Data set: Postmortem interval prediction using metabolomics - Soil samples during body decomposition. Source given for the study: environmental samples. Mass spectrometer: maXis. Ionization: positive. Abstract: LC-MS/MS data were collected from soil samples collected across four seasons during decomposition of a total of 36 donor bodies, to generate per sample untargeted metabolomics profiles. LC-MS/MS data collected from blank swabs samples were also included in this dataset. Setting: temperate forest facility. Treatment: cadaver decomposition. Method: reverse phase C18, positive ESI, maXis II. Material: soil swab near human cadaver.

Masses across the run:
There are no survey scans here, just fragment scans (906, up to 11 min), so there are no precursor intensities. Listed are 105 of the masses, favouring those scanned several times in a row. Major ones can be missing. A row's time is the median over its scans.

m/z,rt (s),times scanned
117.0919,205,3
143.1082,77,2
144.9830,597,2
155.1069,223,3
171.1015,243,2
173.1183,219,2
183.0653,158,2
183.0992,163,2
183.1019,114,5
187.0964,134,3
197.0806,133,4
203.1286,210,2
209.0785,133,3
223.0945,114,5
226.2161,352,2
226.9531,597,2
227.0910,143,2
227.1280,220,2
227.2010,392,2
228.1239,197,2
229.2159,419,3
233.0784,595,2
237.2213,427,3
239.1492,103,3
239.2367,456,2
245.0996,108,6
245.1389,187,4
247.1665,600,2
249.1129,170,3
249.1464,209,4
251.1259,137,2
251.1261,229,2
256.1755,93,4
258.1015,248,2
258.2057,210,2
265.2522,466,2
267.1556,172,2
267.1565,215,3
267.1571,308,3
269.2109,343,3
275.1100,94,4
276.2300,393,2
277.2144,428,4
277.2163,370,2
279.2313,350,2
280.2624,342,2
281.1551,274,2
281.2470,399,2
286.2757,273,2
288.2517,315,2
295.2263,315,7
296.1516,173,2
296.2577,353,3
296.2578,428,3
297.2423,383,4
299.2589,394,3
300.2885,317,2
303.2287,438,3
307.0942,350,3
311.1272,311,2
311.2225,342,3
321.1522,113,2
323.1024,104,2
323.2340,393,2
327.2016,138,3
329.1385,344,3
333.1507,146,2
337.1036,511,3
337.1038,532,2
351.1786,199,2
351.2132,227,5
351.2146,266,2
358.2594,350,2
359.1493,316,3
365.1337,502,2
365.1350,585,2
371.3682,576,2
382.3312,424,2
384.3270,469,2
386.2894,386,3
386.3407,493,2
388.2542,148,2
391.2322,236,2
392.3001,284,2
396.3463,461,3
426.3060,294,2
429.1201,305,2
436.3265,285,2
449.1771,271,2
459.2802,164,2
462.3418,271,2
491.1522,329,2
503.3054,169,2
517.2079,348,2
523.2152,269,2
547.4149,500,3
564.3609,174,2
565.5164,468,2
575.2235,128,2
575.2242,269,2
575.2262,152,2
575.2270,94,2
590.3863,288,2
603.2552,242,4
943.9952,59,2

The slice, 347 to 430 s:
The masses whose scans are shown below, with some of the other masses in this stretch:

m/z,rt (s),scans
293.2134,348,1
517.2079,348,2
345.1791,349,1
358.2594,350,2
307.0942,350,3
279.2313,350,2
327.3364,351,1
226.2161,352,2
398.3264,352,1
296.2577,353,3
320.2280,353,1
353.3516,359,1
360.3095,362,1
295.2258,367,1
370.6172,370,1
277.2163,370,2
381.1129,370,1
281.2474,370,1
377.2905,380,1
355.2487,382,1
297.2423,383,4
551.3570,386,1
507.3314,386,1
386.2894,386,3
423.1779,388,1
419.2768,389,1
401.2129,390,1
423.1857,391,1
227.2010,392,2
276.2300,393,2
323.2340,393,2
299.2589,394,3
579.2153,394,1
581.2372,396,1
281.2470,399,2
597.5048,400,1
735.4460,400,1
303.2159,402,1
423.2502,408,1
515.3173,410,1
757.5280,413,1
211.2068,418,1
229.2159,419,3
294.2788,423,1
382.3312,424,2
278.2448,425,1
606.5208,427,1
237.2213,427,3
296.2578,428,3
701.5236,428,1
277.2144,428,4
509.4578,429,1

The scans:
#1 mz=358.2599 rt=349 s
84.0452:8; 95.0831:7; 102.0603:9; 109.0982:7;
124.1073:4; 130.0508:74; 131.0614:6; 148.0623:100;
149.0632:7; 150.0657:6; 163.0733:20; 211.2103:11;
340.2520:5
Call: [M+H]+ of C19H35NO5; a weak lead is 2-(tetradecanoylamino)pentanedioic acid, CCCCCCCCCCCCCC(=O)NC(CCC(=O)O)C(=O)O or something close to it. Likely class: Carboxylic acids and derivatives.

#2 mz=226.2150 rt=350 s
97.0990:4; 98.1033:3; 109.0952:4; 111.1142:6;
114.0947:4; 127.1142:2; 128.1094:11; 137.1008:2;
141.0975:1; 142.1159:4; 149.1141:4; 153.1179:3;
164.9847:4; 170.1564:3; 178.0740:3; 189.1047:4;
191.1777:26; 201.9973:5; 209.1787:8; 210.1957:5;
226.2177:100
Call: Precursor loses H2O + NH3 to 191.1777. Best ion formula, uncertain: C14H28NO+. This scan alone may not settle the call.

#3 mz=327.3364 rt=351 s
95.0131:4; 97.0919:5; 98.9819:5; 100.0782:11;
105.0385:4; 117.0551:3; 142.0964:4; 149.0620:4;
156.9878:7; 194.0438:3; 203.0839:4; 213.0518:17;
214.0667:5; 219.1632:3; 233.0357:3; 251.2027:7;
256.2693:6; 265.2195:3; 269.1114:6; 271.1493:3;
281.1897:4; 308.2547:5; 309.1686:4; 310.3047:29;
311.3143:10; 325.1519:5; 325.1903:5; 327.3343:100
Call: Best ion formula, uncertain: C20H43N2O+. This scan alone may not settle the call.

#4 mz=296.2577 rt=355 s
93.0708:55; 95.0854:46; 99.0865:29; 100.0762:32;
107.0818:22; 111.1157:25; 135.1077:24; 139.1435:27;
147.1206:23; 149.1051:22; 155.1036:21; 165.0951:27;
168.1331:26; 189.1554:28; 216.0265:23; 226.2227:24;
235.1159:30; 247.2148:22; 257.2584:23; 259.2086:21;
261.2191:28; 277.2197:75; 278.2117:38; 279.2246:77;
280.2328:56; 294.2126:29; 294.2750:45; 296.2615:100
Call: Precursor loses H2O + NH3 to 261.2191. Best ion formula, uncertain: C18H34NO2+. Much of the strong signal is not assigned to this ion.

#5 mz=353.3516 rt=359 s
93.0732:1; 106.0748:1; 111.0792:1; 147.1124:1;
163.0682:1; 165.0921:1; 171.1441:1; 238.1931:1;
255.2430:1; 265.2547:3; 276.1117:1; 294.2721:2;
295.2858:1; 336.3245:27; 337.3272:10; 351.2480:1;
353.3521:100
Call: Ion C22H45N2O+, likely [M+H]+ of C22H44N2O; structure open.

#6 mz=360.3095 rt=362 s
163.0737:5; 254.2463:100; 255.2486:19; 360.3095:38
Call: Ion C20H42NO4+, likely [M+H]+ of C20H41NO4; structure open.
Candidates for C20H41NO4 [M+H]+, with the chance of each:
  CCCCCCCCCCCCCC(=O)NCCOCCOCCO (in silico) 0.23
  something else 0.77

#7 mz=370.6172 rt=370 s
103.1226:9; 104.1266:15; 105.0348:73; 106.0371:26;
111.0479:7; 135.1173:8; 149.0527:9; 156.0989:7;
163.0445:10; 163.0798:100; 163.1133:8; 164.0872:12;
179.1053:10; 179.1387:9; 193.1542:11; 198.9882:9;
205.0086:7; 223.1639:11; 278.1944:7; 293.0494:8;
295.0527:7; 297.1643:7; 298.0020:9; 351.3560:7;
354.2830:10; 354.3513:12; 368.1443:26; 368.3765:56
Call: By mass alone: 135.1173 C10H15+, 103.1226 C5H15N2+.

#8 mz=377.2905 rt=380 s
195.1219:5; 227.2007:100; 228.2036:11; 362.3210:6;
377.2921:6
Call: Formula candidates: C20H41O6+ 0.17; C21H37N4O2+ 0.09.

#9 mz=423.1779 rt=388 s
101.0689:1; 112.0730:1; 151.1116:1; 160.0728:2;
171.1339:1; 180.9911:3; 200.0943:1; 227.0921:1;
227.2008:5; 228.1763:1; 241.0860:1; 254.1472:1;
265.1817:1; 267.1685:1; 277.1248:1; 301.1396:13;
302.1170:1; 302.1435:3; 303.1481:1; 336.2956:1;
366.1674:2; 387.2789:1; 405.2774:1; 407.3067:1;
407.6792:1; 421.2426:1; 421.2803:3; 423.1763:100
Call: Formula candidates: C21H28KN4O3+ 0.64. If right, neutral C21H28N4O3, [M+K]+.

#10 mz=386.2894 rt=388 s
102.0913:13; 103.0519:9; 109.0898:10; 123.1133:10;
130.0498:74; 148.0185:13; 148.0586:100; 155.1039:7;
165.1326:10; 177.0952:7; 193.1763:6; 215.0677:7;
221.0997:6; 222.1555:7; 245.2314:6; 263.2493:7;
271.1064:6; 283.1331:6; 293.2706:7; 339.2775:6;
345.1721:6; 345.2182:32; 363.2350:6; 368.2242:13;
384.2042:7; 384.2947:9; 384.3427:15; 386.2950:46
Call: [M+H]+ of C21H39NO5; a weak lead is N-Palmitoyl glutamic acid, CCCCCCCCCCCCCCCC(=O)NC(CCC(=O)O)C(=O)O or something close to it. Likely class: Carboxylic acids and derivatives.
Candidates for C21H39NO5 [M+H]+, with the chance of each:
  N-Palmitoyl glutamic acid, CCCCCCCCCCCCCCCC(=O)NC(CCC(=O)O)C(=O)O 0.22
  CCCCCCCCCCCC(=O)NC(CCC(=O)O)C(=O)OC(C)(C)C 0.04
  something else 0.74

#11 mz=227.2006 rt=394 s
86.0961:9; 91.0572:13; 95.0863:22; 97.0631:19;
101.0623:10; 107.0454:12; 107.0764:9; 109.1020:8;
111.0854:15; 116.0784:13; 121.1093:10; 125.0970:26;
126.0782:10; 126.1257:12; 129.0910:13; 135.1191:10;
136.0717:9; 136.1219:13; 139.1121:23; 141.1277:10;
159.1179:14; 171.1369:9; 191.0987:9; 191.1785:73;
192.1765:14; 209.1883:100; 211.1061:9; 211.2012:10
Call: Precursor loses 2 H2O to 191.1785. By mass alone: 109.1020 C8H13+, 95.0863 C7H11+.

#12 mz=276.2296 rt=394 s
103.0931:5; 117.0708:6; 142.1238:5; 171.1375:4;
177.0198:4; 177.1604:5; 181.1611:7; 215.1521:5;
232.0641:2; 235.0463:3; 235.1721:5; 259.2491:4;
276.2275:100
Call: Best ion formula, uncertain: C16H31NNaO+. This ion alone may not settle the call.

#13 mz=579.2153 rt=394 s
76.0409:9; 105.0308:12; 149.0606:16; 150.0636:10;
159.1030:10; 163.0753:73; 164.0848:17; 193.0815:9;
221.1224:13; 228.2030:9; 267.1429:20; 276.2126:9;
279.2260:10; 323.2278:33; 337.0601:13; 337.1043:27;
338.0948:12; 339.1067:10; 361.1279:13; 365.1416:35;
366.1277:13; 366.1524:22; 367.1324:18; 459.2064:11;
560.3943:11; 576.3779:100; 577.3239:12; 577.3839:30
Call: Best ion formula, uncertain: C32H35O10+. This scan alone may not settle the call.

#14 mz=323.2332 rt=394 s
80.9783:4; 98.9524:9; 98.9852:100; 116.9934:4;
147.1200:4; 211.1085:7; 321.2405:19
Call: Ion C16H36O4P+, likely [M+H]+ of C16H35O4P; structure open. This scan alone may not settle the call.
Candidates for C16H35O4P [M+H]+, with the chance of each:
  Bis(2-ethylhexyl) phosphate, CCCCC(CC)COP(=O)(O)OCC(CC)CCCC 0.18
  something else 0.82

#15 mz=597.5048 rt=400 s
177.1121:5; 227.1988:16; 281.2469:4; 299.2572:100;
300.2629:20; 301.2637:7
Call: Best ion formula, uncertain: C36H69O6+. This ion alone may not settle the call.

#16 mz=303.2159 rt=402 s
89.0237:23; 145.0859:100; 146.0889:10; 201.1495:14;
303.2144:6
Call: Ion C16H31O5+, likely [M+H]+ of C16H30O5; structure open.
Candidates for C16H30O5 [M+H]+, with the chance of each:
  dibutyl 2-butoxybutanedioate, CCCCOC(=O)CC(OCCCC)C(=O)OCCCC 0.50
  bis(2-methylpropyl) 2-(2-methylpropoxy)butanedioate, CC(C)COC(=O)CC(OCC(C)C)C(=O)OCC(C)C 0.15
  something else 0.35

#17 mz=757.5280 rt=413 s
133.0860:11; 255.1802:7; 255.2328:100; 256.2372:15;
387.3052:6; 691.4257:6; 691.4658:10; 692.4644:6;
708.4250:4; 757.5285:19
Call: Best ion formula, uncertain: C38H77O14+.
Candidates for C38H76O14 [M+H]+, with the chance of each:
  CCCCCCCCCCCCCC(=O)OCCOCCOCCOCCOCCOCCOCCOCCOCCOCCOCCOCCO 0.10
  something else 0.90

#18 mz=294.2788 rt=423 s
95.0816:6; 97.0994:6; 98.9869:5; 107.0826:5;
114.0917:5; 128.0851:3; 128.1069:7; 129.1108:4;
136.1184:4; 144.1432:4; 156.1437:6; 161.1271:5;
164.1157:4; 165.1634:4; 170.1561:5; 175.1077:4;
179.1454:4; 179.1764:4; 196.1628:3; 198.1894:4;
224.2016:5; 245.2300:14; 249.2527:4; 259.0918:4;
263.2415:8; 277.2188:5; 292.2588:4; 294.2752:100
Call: By mass alone: 97.0994 C7H13+.

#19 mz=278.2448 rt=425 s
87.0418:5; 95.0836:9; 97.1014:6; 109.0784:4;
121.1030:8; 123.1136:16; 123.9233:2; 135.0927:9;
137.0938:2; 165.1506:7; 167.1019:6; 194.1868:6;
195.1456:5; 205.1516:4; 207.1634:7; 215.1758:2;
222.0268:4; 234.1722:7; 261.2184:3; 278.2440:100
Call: Precursor loses NH3 to 261.2184. By mass alone: 97.1014 C7H13+.

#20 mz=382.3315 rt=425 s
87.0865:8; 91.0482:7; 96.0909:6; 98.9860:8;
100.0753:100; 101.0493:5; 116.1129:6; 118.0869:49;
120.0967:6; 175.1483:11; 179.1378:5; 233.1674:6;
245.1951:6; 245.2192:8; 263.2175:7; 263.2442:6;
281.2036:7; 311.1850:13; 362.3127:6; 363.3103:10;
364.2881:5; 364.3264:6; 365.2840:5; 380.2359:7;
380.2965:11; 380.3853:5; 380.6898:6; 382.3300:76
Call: Ion C23H44NO3+, likely [M+H]+ of C23H43NO3; structure open.

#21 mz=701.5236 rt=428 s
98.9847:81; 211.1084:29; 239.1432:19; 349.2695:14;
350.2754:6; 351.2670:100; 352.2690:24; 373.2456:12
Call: Best ion formula, uncertain: C36H79O8P2+. Likely class: Organic phosphoric acids and derivatives.

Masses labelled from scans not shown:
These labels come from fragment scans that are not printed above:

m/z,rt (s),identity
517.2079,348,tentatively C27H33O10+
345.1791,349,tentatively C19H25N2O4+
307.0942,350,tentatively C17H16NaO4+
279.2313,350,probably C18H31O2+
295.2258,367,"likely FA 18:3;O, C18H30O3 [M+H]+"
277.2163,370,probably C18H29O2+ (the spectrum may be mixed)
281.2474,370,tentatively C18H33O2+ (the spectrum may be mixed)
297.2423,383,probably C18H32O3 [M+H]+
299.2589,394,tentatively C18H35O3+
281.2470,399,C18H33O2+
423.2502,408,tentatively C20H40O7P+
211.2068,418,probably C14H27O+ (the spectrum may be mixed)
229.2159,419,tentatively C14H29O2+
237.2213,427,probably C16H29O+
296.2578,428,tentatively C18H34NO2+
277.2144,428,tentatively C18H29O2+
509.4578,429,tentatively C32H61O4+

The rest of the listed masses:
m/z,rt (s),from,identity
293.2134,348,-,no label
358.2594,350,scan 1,"tentatively 2-(tetradecanoylamino)pentanedioic acid or an isomer, C19H35NO5 [M+H]+"
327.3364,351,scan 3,tentatively C20H43N2O+
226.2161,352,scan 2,tentatively C14H28NO+
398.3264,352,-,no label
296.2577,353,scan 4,tentatively C18H34NO2+ (the spectrum may be mixed)
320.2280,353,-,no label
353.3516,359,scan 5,probably C22H44N2O [M+H]+
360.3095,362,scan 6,probably C20H41NO4 [M+H]+
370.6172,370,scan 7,no label
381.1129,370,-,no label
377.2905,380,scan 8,no label
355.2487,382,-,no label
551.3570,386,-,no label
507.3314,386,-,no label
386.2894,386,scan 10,"tentatively N-Palmitoyl glutamic acid or an isomer, C21H39NO5 [M+H]+"
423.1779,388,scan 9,no label
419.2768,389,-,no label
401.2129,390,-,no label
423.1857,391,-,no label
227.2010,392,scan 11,no label
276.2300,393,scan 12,tentatively C16H31NNaO+
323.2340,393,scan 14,probably C16H35O4P [M+H]+
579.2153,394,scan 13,tentatively C32H35O10+
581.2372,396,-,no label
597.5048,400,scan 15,tentatively C36H69O6+
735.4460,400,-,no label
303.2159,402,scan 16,probably C16H30O5 [M+H]+
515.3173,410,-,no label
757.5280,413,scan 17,tentatively C38H77O14+
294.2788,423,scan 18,no label
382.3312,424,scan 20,probably C23H43NO3 [M+H]+
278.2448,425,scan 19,no label
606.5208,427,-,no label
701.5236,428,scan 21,tentatively C36H79O8P2+